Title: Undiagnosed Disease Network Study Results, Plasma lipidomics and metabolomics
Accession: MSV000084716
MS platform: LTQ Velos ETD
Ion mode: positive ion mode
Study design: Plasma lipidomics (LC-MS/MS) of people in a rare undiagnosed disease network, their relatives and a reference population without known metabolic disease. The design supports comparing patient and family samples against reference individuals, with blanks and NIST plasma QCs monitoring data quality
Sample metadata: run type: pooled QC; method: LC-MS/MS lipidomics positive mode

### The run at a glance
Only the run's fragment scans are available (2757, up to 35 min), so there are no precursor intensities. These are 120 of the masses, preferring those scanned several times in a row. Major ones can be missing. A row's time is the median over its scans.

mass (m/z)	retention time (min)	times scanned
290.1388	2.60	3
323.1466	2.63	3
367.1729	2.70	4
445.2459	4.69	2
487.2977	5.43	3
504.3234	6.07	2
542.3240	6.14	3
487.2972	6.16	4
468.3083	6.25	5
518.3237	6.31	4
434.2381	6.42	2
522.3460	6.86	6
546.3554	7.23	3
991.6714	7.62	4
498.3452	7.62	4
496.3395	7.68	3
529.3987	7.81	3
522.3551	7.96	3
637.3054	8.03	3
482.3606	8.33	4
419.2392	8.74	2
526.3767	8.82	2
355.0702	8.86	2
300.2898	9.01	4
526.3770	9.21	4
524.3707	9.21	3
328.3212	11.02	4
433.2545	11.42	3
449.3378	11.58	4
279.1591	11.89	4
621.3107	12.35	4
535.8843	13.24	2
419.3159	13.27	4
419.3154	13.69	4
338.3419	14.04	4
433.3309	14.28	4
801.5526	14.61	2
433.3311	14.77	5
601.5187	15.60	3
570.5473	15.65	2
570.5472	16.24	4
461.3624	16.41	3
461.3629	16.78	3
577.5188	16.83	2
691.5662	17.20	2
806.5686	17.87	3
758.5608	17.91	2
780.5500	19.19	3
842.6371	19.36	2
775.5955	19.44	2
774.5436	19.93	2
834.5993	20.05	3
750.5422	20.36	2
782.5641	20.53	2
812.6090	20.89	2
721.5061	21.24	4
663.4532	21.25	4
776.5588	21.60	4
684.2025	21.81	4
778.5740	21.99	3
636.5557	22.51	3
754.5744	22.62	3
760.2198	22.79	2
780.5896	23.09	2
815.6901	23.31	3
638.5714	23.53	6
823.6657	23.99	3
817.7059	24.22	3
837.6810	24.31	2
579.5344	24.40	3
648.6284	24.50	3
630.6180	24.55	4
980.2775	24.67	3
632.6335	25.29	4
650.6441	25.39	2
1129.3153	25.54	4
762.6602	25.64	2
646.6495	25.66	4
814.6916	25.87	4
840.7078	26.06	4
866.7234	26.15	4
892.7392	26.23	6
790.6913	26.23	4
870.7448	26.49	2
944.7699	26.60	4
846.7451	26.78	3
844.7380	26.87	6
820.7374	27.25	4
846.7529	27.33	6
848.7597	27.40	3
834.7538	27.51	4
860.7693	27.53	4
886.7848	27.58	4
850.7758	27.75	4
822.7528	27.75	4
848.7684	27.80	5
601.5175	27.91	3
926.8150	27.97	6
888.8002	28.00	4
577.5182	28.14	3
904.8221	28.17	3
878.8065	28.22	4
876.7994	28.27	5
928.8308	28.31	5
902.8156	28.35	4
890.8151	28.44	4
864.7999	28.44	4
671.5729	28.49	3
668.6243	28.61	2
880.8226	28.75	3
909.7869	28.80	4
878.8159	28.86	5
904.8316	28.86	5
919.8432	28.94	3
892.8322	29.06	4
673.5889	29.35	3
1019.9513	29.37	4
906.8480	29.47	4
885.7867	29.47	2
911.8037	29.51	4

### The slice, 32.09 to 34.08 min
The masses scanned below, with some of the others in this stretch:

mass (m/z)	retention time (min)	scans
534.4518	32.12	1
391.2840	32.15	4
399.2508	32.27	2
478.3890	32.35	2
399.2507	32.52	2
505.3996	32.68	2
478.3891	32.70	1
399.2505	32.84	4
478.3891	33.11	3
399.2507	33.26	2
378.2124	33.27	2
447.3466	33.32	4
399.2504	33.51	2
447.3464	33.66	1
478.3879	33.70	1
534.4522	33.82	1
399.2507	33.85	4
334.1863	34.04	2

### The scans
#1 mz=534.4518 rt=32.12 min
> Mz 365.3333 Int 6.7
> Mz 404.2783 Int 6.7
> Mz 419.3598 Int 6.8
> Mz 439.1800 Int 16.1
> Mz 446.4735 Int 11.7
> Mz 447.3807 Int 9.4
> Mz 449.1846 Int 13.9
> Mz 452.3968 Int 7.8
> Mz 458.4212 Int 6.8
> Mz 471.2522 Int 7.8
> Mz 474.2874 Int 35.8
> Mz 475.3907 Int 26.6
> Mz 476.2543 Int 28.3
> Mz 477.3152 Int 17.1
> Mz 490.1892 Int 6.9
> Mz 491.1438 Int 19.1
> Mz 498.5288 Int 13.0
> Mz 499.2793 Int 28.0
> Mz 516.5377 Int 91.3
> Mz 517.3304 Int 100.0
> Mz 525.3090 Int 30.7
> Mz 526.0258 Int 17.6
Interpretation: Best ion formula, uncertain: C33H60NO4+. This scan alone may not settle the call.

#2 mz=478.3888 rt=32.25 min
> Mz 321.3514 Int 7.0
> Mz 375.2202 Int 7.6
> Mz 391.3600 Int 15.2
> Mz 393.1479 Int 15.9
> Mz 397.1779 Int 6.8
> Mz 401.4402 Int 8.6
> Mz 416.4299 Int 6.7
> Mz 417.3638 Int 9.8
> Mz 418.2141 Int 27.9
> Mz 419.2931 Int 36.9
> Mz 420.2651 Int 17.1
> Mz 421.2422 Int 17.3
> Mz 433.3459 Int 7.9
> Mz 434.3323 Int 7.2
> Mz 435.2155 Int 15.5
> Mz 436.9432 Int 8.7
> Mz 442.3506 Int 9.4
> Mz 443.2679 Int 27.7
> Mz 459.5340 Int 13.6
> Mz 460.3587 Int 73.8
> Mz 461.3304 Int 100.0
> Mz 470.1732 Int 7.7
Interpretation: Best ion formula, uncertain: C29H52NO4+. This scan alone may not settle the call.

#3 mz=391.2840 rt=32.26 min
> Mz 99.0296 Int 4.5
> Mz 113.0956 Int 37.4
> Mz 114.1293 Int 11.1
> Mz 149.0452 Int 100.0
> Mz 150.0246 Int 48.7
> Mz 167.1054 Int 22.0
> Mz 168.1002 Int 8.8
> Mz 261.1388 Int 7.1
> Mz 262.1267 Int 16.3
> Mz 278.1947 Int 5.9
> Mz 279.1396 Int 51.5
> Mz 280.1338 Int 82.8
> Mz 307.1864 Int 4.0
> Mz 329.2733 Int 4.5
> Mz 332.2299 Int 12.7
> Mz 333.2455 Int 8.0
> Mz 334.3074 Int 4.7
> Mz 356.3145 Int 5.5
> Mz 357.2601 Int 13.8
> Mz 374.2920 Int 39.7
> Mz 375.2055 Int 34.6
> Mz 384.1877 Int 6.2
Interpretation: Best ion formula, uncertain: C24H39O4+. Some main peaks are unassigned, so the spectrum may be mixed.

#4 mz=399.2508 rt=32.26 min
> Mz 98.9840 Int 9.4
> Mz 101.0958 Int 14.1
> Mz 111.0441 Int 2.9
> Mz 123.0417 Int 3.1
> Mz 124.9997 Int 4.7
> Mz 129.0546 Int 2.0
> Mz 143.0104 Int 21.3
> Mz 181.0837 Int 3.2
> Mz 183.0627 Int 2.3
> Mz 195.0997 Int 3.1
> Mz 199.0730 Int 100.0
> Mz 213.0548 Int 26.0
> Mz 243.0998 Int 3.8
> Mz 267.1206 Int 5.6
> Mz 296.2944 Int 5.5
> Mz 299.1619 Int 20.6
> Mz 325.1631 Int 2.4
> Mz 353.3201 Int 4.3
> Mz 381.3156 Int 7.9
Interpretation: Tentative: Tri(butoxyethyl)phosphate (C18H39O7P, [M+H]+), O(CCOCCCC)P(=O)(OCCOCCCC)OCCOCCCC, or a close isomer.

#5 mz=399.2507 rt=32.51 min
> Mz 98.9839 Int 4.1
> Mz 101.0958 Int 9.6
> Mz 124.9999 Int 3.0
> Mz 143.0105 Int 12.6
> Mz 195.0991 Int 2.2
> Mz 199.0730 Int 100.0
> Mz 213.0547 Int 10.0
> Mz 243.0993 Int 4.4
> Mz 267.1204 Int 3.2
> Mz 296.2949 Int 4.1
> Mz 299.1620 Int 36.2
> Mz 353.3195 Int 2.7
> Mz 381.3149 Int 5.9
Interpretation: C18H39O7P, [M+H]+: Tri(butoxyethyl)phosphate or an isomer (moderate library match). CCCCOCCOP(=O)(OCCOCCCC)OCCOCCCC

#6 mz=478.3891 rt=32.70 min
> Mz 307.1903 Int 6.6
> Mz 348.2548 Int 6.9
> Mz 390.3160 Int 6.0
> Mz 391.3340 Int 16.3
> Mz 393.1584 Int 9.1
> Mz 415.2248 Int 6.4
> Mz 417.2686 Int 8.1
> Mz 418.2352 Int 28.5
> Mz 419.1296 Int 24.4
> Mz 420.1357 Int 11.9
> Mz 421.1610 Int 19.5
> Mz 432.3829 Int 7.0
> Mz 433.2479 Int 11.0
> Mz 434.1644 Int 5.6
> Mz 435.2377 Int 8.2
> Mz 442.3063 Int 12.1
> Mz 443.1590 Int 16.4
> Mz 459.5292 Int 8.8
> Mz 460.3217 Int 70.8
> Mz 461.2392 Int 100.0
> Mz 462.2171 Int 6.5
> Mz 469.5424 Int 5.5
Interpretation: Assigned product ions: 432.3829 C28H50NO2+, 390.3160 C28H40N+, 307.1903 C18H27O4+. Best ion formula, uncertain: C29H52NO4+.

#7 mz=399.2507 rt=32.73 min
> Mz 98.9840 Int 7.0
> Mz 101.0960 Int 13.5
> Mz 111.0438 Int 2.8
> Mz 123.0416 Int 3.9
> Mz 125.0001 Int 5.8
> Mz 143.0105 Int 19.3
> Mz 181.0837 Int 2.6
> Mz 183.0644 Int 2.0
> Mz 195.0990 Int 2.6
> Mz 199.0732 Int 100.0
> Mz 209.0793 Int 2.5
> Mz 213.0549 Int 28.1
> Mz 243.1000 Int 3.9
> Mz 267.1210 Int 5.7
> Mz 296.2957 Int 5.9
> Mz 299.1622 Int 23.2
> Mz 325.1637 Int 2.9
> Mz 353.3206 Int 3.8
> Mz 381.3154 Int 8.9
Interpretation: Fragment formulas: 299.1622 C12H28O6P+, 199.0732 C6H16O5P+, 143.0105 C2H8O5P+, 101.0960 C6H13O+. Level 3: C18H39O7P | [M+H]+ | Tri(butoxyethyl)phosphate or isomer | CCCCOCCOP(=O)(OCCOCCCC)OCCOCCCC. Compound class: Organic acids and derivatives > Organic phosphoric acids and derivatives.

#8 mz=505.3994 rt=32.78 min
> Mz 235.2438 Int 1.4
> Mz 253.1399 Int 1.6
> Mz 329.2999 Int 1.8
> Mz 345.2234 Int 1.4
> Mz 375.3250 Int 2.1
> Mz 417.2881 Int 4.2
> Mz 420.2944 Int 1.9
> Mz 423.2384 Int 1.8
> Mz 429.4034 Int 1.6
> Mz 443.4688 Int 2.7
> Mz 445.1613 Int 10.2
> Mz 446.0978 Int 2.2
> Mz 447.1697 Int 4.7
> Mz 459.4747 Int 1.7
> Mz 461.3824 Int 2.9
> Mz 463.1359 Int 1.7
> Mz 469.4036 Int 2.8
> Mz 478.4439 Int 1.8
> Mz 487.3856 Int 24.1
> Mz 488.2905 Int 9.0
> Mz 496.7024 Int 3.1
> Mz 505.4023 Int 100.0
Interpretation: Best ion formula, uncertain: C30H53N2O4+. This scan alone may not settle the call.

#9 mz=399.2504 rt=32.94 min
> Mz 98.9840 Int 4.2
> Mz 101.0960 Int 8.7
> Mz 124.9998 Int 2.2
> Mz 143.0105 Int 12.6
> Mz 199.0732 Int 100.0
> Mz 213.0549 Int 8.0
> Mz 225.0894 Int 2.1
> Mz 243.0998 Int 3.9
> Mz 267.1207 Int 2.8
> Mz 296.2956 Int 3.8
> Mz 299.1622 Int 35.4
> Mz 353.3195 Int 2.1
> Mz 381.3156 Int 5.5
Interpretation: Fragment formulas: 299.1622 C12H28O6P+, 199.0732 C6H16O5P+, 143.0105 C2H8O5P+. Tentative: Tri(butoxyethyl)phosphate (C18H39O7P, [M+H]+), CCCCOCCOP(=O)(OCCOCCCC)OCCOCCCC, or a close isomer. Belongs to Organic acids and derivatives > Organic phosphoric acids and derivatives.

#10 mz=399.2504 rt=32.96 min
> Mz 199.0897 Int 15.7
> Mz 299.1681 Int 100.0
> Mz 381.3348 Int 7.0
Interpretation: Composition C18H40O7P+; not identified further. This scan alone may not settle the call. Some main peaks are unassigned, so the spectrum may be mixed.

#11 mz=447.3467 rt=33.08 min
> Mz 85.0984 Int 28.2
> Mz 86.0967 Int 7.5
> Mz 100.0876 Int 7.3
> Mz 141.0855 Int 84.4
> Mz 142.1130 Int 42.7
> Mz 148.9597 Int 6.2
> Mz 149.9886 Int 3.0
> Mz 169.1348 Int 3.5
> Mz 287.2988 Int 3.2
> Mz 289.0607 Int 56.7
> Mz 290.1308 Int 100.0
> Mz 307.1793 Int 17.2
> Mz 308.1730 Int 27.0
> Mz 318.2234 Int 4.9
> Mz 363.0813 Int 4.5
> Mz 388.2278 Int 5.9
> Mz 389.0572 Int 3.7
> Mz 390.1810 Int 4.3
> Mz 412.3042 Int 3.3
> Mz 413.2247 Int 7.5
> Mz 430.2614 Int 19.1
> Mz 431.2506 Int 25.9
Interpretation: Best ion formula, uncertain: C28H47O4+. This scan alone may not settle the call. Some main peaks are unassigned, so the spectrum may be mixed.

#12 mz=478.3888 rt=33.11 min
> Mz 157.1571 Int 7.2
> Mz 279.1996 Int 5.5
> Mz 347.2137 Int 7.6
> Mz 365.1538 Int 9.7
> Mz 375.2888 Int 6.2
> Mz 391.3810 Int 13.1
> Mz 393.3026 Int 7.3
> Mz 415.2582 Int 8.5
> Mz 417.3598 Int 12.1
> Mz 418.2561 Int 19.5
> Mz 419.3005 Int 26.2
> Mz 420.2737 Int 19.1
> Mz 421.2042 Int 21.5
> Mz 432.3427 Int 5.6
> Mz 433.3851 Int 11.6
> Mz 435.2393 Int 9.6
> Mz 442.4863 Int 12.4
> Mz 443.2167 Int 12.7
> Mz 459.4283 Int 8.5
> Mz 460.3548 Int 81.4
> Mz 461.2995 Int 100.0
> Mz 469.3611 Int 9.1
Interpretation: Best ion formula, uncertain: C29H52NO4+.

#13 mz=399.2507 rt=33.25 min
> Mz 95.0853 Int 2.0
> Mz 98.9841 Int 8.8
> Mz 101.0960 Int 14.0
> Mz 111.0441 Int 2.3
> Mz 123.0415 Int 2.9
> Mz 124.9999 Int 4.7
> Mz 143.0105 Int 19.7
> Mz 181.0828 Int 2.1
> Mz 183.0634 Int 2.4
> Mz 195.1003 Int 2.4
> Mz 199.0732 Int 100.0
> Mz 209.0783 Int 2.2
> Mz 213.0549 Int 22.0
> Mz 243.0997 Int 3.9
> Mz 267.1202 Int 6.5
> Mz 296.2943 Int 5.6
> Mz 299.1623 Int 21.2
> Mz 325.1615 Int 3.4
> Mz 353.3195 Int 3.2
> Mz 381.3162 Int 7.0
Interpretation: Formula C18H39O7P, ion [M+H]+. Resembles Tri(butoxyethyl)phosphate (CCCCOCCOP(=O)(OCCOCCCC)OCCOCCCC) but not peak for peak; possibly an isomer.

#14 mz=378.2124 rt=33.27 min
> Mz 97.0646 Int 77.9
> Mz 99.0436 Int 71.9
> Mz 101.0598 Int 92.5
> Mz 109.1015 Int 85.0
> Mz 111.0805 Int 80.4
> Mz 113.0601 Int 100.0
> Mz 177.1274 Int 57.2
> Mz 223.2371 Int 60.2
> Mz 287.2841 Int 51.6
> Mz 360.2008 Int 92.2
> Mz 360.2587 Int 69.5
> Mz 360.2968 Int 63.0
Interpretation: Assigned ions: 360.2008 C17H30NO7+, 113.0601 C6H9O2+, 109.1015 C8H13+, 101.0598 C5H9O2+. Best ion formula, uncertain: C17H32NO8+.

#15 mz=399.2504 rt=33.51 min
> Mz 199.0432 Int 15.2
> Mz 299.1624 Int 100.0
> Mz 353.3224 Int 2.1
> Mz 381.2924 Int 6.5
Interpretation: Likely formula C18H39O7P ([M+H]+, ion C18H40O7P+). Likely class: Organic phosphoric acids and derivatives. This scan alone may not settle the call.
Possible structures for C18H39O7P [M+H]+ (probability):
- Tri(butoxyethyl)phosphate, CCCCOCCOP(=O)(OCCOCCCC)OCCOCCCC (57%)
- tris[1-(2-methylpropoxy)ethyl] phosphate, CC(C)COC(C)OP(=O)(OC(C)OCC(C)C)OC(C)OCC(C)C (3%)
- none of these (40%)

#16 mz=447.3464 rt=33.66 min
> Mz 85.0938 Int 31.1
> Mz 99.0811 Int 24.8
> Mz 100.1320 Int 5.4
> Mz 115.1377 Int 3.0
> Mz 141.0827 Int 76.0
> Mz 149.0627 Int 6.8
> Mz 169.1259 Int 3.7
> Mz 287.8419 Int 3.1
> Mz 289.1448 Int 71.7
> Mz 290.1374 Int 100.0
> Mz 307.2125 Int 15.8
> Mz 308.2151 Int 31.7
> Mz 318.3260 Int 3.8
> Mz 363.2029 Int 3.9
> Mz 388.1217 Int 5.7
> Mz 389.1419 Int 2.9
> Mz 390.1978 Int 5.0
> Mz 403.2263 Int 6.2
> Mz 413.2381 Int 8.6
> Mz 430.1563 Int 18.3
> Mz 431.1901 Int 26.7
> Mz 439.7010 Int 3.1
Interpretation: Best ion formula, uncertain: C28H47O4+. Some main peaks are unassigned, so the spectrum may be mixed.

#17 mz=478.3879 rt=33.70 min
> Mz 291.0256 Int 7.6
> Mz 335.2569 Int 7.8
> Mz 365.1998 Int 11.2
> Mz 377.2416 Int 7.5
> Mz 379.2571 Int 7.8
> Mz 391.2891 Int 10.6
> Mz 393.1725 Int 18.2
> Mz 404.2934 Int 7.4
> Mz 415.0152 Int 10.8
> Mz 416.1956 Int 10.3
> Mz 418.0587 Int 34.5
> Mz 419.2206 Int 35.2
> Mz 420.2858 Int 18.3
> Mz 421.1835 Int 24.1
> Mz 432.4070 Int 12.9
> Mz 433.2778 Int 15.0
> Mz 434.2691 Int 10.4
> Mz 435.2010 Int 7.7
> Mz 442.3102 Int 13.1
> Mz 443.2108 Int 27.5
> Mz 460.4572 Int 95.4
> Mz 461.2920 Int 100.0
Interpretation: Best ion formula, uncertain: C29H52NO4+. This scan alone may not settle the call.

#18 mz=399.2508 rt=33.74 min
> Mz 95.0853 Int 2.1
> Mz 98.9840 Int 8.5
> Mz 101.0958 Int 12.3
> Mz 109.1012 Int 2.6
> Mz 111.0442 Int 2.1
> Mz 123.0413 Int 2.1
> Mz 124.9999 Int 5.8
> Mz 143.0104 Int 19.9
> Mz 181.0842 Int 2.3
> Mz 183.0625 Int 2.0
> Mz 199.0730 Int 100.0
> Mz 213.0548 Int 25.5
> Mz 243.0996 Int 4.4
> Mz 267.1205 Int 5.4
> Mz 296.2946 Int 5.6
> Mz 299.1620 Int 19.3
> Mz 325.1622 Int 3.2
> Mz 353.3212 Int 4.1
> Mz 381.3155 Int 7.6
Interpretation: Level 3: C18H39O7P | [M+H]+ | Tri(butoxyethyl)phosphate or isomer | O(CCCC)CCOP(=O)(OCCOCCCC)OCCOCCCC. Compound class: Organic acids and derivatives / Organic phosphoric acids and derivatives.

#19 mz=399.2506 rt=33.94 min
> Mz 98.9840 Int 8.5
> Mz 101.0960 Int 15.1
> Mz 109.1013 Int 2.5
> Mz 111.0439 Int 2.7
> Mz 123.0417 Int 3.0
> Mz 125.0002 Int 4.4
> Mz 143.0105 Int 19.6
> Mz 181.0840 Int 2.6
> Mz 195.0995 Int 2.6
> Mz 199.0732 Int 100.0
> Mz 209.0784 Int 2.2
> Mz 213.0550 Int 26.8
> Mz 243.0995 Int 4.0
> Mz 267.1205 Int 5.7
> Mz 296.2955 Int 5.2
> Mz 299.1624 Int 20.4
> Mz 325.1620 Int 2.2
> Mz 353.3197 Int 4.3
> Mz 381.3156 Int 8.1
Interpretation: Formula C18H39O7P, ion [M+H]+. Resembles Tri(butoxyethyl)phosphate (CCCCOCCOP(=O)(OCCOCCCC)OCCOCCCC) but not peak for peak; possibly an isomer. Class: Organic acids and derivatives / Organic phosphoric acids and derivatives.

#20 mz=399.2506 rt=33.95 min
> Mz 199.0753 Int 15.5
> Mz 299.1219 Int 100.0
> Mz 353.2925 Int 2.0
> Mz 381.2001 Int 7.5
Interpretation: Composition C18H40O7P+; not identified further. This scan alone may not settle the call. Some main peaks are unassigned, so the spectrum may be mixed.

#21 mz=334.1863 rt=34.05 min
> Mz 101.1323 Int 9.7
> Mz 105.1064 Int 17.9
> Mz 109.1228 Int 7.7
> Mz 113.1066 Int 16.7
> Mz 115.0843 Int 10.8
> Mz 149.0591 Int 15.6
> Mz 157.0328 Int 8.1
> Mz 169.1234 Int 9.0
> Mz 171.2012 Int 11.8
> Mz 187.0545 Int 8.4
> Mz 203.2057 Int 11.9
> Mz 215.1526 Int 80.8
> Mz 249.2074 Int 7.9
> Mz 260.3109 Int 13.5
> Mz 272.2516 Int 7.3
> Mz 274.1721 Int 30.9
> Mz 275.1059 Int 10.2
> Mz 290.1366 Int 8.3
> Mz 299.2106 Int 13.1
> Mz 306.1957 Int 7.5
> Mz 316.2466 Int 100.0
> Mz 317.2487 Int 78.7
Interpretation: Small ions: 101.1323 C7H17+. No formula scored well. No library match.

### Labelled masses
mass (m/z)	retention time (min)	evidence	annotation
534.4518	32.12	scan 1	tentatively C33H60NO4+
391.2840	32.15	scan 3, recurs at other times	tentatively C24H39O4+ (the spectrum may be mixed) (perhaps background, or a peak's tail)
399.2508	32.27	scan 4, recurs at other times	tentatively Tri(butoxyethyl)phosphate or an isomer, C18H39O7P [M+H]+, usually a lab contaminant (perhaps background, or a peak's tail)
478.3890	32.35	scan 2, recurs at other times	tentatively C29H52NO4+ (perhaps background, or a peak's tail)
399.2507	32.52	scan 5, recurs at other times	tentatively Tri(butoxyethyl)phosphate or an isomer, C18H39O7P [M+H]+, usually a lab contaminant (perhaps background, or a peak's tail)
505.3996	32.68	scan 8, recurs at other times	tentatively C30H53N2O4+ (perhaps background, or a peak's tail)
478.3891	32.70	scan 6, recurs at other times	tentatively C29H52NO4+ (perhaps background, or a peak's tail)
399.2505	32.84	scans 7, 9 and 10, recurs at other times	tentatively Tri(butoxyethyl)phosphate or an isomer, C18H39O7P [M+H]+, usually a lab contaminant (perhaps background, or a peak's tail)
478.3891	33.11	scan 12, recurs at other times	tentatively C29H52NO4+ (perhaps background, or a peak's tail)
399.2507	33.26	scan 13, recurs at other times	tentatively Tri(butoxyethyl)phosphate or an isomer, C18H39O7P [M+H]+, usually a lab contaminant (perhaps background, or a peak's tail)
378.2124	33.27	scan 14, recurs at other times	tentatively C17H32NO8+ (perhaps background, or a peak's tail)
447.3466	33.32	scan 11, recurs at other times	tentatively C28H47O4+ (the spectrum may be mixed) (perhaps background, or a peak's tail)
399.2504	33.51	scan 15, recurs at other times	probably C18H39O7P [M+H]+ (perhaps background, or a peak's tail)
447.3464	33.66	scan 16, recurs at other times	tentatively C28H47O4+ (the spectrum may be mixed) (perhaps background, or a peak's tail)
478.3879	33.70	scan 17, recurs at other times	tentatively C29H52NO4+ (perhaps background, or a peak's tail)
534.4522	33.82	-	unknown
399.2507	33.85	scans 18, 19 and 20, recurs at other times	tentatively Tri(butoxyethyl)phosphate or an isomer, C18H39O7P [M+H]+, usually a lab contaminant (perhaps background, or a peak's tail)
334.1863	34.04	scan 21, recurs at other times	unknown (perhaps background, or a peak's tail)